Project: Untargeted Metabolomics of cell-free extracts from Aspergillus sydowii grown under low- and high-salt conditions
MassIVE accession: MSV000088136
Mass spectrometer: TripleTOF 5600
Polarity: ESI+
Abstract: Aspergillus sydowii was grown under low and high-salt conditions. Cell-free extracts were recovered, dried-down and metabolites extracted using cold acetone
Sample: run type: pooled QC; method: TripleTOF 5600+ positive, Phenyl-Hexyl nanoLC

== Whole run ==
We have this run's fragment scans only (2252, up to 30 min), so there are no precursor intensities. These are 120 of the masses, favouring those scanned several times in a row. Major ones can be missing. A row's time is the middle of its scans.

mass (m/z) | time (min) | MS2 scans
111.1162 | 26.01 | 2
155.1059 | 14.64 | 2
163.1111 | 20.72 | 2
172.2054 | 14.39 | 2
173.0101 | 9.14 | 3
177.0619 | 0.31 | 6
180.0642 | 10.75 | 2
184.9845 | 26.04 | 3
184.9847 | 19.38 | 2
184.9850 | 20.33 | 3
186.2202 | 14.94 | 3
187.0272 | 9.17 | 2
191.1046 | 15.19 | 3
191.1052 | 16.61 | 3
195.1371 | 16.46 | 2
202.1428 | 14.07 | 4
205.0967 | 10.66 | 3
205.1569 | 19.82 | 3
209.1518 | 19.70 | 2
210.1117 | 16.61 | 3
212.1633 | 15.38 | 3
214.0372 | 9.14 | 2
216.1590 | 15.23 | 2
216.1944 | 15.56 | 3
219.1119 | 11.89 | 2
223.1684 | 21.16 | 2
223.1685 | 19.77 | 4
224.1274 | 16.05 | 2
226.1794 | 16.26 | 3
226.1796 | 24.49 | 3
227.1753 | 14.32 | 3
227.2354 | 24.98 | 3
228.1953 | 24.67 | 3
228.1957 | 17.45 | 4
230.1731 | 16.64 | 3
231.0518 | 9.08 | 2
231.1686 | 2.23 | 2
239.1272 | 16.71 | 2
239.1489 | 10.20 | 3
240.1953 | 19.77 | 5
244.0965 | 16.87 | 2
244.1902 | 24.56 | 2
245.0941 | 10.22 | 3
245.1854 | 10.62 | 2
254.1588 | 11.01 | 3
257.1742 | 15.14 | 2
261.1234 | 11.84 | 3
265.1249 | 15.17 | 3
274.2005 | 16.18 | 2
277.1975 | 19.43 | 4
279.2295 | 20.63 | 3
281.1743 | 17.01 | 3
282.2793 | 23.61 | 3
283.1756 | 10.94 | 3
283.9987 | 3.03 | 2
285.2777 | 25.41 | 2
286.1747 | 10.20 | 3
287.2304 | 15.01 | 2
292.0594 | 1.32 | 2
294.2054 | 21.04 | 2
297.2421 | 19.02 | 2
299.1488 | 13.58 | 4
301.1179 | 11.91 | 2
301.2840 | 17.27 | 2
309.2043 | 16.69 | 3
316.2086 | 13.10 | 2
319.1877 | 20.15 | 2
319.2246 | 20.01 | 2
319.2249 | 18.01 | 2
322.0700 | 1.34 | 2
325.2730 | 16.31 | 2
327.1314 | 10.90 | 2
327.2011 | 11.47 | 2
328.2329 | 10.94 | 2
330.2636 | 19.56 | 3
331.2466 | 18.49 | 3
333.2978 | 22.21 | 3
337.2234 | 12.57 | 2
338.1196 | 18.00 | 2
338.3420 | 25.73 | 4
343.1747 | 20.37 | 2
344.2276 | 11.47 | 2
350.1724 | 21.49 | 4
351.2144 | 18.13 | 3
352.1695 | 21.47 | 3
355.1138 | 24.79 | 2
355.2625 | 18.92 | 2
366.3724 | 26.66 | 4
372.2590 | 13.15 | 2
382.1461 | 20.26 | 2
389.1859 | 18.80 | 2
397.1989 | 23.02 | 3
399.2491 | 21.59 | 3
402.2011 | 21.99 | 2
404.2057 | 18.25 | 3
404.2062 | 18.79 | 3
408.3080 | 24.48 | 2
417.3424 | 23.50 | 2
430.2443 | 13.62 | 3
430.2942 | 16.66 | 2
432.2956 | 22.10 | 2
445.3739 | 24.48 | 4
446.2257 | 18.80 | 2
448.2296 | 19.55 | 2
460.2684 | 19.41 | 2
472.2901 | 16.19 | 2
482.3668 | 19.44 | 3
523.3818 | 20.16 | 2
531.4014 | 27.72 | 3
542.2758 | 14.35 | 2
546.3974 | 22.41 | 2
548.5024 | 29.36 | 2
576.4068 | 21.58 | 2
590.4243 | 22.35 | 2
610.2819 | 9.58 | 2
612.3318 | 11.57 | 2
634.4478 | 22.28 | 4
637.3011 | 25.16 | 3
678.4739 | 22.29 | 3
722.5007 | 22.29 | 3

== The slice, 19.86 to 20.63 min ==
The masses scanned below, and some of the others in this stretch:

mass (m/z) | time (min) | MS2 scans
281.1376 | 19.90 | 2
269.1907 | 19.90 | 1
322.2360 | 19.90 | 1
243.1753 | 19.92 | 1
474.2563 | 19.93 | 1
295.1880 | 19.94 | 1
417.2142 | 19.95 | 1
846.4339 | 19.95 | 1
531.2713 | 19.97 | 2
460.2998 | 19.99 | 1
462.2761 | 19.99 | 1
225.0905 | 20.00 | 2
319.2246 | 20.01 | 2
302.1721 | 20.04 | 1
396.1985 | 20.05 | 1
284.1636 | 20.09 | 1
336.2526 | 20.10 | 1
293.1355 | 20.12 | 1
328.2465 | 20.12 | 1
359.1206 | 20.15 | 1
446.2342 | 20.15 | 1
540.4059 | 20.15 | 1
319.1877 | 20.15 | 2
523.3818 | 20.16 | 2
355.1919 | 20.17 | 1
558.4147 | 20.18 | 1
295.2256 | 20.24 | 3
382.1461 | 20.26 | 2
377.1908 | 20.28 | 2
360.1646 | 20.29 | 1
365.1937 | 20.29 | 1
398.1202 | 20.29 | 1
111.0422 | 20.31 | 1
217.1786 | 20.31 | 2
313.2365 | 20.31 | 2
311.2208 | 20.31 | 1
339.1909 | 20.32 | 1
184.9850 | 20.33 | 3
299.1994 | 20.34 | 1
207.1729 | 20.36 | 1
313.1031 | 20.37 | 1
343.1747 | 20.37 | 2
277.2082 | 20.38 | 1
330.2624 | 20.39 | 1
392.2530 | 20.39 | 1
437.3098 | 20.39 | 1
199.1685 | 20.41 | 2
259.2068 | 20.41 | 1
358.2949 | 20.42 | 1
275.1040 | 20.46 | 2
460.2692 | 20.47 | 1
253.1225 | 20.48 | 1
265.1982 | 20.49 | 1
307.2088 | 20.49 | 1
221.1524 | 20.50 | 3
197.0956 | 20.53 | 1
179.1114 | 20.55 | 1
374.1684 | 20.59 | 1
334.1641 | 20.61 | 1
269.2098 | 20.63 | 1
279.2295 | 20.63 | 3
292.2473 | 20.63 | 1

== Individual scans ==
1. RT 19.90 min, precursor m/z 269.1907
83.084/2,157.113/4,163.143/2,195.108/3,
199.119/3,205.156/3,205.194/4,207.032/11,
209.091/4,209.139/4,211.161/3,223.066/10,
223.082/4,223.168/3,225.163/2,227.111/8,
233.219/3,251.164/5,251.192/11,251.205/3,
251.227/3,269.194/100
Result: Small ions: 163.143 C7H19N2O2+, 83.084 C6H11+.

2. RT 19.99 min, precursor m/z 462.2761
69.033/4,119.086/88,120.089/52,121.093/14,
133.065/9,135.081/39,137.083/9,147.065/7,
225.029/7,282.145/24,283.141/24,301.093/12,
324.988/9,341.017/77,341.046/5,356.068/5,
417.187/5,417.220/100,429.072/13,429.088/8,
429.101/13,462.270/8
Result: Losses from the precursor: C2H7N to 417.220. Small ions: 119.086 C9H11+.

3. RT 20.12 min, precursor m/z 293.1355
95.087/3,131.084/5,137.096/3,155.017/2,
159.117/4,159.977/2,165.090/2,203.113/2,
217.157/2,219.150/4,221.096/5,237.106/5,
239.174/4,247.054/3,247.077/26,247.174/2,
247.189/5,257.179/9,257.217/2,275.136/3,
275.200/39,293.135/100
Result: Losses from the precursor: C6H10O5 to 131.084. Small ions: 95.087 C7H11+.

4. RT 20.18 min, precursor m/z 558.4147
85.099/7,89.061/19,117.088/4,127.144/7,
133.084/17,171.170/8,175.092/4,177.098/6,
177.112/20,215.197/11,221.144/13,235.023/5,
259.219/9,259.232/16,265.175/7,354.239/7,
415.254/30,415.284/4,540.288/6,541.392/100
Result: [M+NH4]+ of C27H56O10; best candidate, uncertain: CCCCCCCCCOCCOCCOCCOCCOCCOCCOCCOCCOCCO. Estimated probability 0.52.
Peak assignments:
- m/z 89.061 C4H9O2+
- m/z 177.112 C8H17O4+
- m/z 415.254 C18H39O10+
- m/z 541.392 C27H57O10+ loss of NH3
Candidates for C27H56O10 [M+NH4]+, with the chance of each:
- 52% CCCCCCCCCOCCOCCOCCOCCOCCOCCOCCOCCOCCO
- 48% none of these

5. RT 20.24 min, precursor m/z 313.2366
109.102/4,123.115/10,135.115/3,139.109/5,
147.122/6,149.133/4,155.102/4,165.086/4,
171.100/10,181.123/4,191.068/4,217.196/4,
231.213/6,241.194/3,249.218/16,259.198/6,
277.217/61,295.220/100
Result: Likely formula C18H32O4 ([M+H]+, ion C18H33O4+). Much of the strong signal is not assigned to this ion.

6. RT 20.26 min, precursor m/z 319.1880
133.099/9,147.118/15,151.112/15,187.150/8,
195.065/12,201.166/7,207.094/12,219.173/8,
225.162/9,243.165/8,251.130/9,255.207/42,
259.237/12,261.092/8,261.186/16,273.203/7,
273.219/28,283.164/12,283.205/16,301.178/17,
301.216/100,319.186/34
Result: Losses from the precursor: H2O to 301.178.

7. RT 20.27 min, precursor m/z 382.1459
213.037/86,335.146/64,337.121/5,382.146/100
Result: Tentative composition C16H25NNaO8+. Estimated probability 0.64.
Peak assignments:
- m/z 213.037 C7H10NaO6+
- m/z 382.146 C16H25NNaO8+ (precursor)

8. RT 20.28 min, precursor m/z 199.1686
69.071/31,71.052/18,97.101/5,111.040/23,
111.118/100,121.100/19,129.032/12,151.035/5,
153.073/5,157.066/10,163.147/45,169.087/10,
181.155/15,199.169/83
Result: The ion is C12H23O2+. Estimated probability 1.00.
Peak assignments:
- m/z 69.071 C5H9+
- m/z 97.101 C7H13+
- m/z 111.118 C8H15+ loss of C4H8O2
- m/z 121.100 C9H13+
- m/z 163.147 C12H19+ loss of 2 H2O
- m/z 199.169 C12H23O2+ (precursor)

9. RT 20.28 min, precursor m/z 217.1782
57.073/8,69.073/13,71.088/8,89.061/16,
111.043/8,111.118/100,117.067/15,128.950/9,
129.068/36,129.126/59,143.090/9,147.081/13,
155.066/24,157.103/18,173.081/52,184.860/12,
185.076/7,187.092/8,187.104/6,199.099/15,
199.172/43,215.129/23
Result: Likely formula C12H24O3 ([M+H]+, ion C12H25O3+).

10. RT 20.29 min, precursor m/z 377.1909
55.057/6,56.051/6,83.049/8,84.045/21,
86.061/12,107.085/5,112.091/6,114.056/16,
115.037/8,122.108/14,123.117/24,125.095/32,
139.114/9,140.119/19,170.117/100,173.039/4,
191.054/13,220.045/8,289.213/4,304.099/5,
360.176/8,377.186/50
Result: Small ions: 123.117 C9H15+, 114.056 C5H8NO2+, 86.061 C4H8NO+, 84.045 C4H6NO+. Commonly read as 84.045 (glutamate or glutamine fragment), though other structures fit. Ranked ion formulas (unconfirmed): C16H29N2O8+ 0.17.

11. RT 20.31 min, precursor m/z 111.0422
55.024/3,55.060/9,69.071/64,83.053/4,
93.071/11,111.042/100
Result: Unassigned.

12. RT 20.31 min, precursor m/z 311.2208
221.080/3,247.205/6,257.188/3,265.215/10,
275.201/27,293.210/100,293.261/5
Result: Likely formula C18H30O4 ([M+H]+, ion C18H31O4+). Estimated probability 0.77.
Peak assignments:
- m/z 247.205 C17H27O+ loss of CH2O2 + H2O
- m/z 265.215 C17H29O2+ loss of CH2O2
- m/z 275.201 C18H27O2+ loss of 2 H2O
- m/z 293.210 C18H29O3+ loss of H2O

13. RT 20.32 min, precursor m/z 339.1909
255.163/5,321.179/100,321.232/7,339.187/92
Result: Ranked ion formulas (unconfirmed): C17H27N2O5+ 0.89. If right, neutral C17H26N2O5, [M+H]+.

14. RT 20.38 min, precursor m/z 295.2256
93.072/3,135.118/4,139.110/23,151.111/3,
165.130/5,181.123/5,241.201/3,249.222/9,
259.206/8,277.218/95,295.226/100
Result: Likely formula C18H30O3 ([M+H]+, ion C18H31O3+). Estimated probability 0.84.
Peak assignments:
- m/z 181.123 C11H17O2+
- m/z 249.222 C17H29O+ loss of CH2O2
- m/z 259.206 C18H27O+ loss of 2 H2O
- m/z 277.218 C18H29O2+ loss of H2O
- m/z 295.226 C18H31O3+ (precursor)

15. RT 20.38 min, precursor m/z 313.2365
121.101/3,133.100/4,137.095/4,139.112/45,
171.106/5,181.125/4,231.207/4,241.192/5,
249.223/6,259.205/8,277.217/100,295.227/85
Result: The ion is C18H33O4+. This ion alone may not settle the call. Estimated probability 0.98.
Peak assignments:
- m/z 139.112 C9H15O+
- m/z 249.223 C17H29O+ loss of CH2O2 + H2O
- m/z 259.205 C18H27O+ loss of 3 H2O
- m/z 277.217 C18H29O2+ loss of 2 H2O
- m/z 295.227 C18H31O3+ loss of H2O

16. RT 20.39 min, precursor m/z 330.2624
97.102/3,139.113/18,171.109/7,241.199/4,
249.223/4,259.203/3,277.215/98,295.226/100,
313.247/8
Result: Likely formula C18H32O4 ([M+NH4]+, ion C18H36NO4+). Estimated probability 0.95.
Peak assignments:
- m/z 249.223 C17H29O+
- m/z 277.215 C18H29O2+ loss of 2 H2O + NH3
- m/z 295.226 C18H31O3+ loss of H2O + NH3

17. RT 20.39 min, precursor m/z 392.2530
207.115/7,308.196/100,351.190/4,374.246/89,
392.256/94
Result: Likely formula C21H33N3O4 ([M+H]+, ion C21H34N3O4+). Estimated probability 0.99.
Peak assignments:
- m/z 207.115 C16H15+
- m/z 308.196 C16H26N3O3+ loss of C5H8O
- m/z 374.246 C21H32N3O3+ loss of H2O
- m/z 392.256 C21H34N3O4+ (precursor)
Candidates for C21H33N3O4 [M+H]+, with the chance of each:
- 4% CC(C)(C)C(=O)Nc1cc(NC(=O)C(C)(C)C)c(O)c(NC(=O)C(C)(C)C)c1 (in silico)
- 4% CC(C)CC(=O)Nc1cc(NC(=O)CC(C)C)c(O)c(NC(=O)CC(C)C)c1 (in silico)
- 3% CCCCC(=O)Nc1cc(NC(=O)CCCC)c(O)c(NC(=O)CCCC)c1 (in silico)
- 89% none of these

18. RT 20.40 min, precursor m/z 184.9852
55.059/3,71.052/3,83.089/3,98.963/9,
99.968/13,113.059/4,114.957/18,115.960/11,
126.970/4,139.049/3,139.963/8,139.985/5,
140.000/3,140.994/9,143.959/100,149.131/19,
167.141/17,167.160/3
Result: Likely inorganic or metal-containing ion. Estimated probability 0.80.

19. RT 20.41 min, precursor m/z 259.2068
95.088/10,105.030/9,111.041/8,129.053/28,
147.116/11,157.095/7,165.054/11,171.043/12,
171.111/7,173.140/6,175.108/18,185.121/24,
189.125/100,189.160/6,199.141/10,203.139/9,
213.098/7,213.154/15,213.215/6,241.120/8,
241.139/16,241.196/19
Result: Losses from the precursor: H2O to 241.196.

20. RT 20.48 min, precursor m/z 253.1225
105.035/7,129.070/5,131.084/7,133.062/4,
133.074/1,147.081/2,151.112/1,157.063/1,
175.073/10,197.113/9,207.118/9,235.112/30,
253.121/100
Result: Likely formula C17H16O2 ([M+H]+, ion C17H17O2+). Estimated probability 0.94.
Peak assignments:
- m/z 105.035 C7H5O+
- m/z 129.070 C10H9+
- m/z 131.084 C10H11+
- m/z 147.081 C10H11O+
- m/z 207.118 C16H15+ loss of CH2O2
- m/z 235.112 C17H15O+ loss of H2O
- m/z 253.121 C17H17O2+ (precursor)

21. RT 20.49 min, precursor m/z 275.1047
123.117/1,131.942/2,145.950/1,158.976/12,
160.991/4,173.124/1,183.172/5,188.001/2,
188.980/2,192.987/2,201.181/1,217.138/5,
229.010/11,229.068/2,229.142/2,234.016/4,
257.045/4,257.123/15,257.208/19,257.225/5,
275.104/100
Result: Elutes with scan 20, and together they fit one molecule, C17H16O2, as [M+H]+ there and [M+Na]+ here. So this ion is probably C17H16NaO2+.

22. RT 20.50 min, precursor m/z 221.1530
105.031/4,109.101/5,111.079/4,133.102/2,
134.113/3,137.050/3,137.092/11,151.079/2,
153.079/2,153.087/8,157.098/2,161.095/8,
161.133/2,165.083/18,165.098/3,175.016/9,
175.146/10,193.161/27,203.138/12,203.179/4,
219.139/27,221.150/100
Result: Small ions: 161.133 C12H17+, 133.102 C10H13+, 109.101 C8H13+.

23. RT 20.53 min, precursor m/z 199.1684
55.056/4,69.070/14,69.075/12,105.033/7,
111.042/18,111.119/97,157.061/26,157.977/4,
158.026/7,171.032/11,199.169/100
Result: Tentative composition C12H23O2+. A better scan would help confirm this.

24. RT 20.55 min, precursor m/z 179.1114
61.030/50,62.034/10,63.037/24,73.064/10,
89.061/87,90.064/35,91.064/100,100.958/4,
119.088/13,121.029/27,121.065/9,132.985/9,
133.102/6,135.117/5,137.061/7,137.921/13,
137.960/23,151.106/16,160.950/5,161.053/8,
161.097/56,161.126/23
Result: Small ions: 89.061 C4H9O2+. Commonly read as 89.061 (polyethylene glycol unit), though other structures fit.

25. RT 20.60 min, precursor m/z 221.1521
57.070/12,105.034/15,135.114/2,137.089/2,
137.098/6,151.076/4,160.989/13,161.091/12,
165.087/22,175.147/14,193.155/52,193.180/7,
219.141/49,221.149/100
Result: Losses from the precursor: CH2O2 to 175.147. Small ions: 57.070 C4H9+.

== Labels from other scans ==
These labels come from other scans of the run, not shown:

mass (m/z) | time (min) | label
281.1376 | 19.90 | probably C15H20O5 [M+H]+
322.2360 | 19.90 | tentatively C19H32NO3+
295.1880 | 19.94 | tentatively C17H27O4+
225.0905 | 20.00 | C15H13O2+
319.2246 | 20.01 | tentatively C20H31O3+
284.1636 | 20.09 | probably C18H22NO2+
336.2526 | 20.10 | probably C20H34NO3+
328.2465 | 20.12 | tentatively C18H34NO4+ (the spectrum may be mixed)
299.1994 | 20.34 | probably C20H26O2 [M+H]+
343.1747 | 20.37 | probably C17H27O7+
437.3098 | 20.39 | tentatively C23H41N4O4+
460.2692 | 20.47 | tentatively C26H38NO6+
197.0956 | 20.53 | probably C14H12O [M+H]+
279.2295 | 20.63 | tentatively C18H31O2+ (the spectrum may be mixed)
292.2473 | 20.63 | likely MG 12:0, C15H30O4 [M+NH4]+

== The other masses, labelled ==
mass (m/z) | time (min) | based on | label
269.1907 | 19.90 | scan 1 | unlabelled
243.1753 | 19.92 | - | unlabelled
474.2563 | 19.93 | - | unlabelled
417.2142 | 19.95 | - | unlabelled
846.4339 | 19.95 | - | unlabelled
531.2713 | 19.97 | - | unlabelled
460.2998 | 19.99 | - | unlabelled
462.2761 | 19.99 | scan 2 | unlabelled
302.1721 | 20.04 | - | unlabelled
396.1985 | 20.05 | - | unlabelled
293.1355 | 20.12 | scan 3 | unlabelled
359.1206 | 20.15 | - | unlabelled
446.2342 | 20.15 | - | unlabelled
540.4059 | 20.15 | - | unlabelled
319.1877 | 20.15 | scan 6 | unlabelled
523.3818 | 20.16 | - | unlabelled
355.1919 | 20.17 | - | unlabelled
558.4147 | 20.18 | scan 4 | tentatively CCCCCCCCCOCCOCCOCCOCCOCCOCCOCCOCCOCCO, C27H56O10 [M+NH4]+, usually a lab contaminant
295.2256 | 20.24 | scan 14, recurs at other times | probably C18H30O3 [M+H]+ (perhaps background, or a peak's tail)
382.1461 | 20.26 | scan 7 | tentatively C16H25NNaO8+
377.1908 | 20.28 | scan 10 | unlabelled
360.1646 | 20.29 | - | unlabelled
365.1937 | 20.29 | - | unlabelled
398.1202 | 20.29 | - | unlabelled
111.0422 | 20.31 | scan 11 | unlabelled
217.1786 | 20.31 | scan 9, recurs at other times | probably C12H24O3 [M+H]+ (perhaps background, or a peak's tail)
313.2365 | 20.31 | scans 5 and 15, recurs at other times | probably C18H32O4 [M+H]+ (the spectrum may be mixed) (perhaps background, or a peak's tail)
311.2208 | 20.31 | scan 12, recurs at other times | probably C18H30O4 [M+H]+ (perhaps background, or a peak's tail)
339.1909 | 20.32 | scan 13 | unlabelled
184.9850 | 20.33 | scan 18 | probably an inorganic or metal-containing ion
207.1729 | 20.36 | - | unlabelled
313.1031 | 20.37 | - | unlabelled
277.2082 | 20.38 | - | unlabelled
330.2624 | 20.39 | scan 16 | probably C18H32O4 [M+NH4]+
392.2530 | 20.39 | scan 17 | probably C21H33N3O4 [M+H]+
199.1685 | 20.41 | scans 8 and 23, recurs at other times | C12H23O2+ (perhaps background, or a peak's tail)
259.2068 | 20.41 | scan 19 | unlabelled
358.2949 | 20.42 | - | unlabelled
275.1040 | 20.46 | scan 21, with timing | probably [M+Na]+ of the molecule that gives 253.1225 (C17H16O2)
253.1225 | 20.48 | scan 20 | probably C17H16O2 [M+H]+
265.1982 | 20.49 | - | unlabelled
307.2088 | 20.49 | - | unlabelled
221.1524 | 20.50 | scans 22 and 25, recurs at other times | unlabelled (perhaps background, or a peak's tail)
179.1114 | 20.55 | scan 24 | unlabelled
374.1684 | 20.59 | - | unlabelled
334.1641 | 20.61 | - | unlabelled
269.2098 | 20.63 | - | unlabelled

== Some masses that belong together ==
- At 20.48 min, 2 masses probably come from one molecule, C17H16O2: 253.1225 [M+H]+ and 275.1040 [M+Na]+.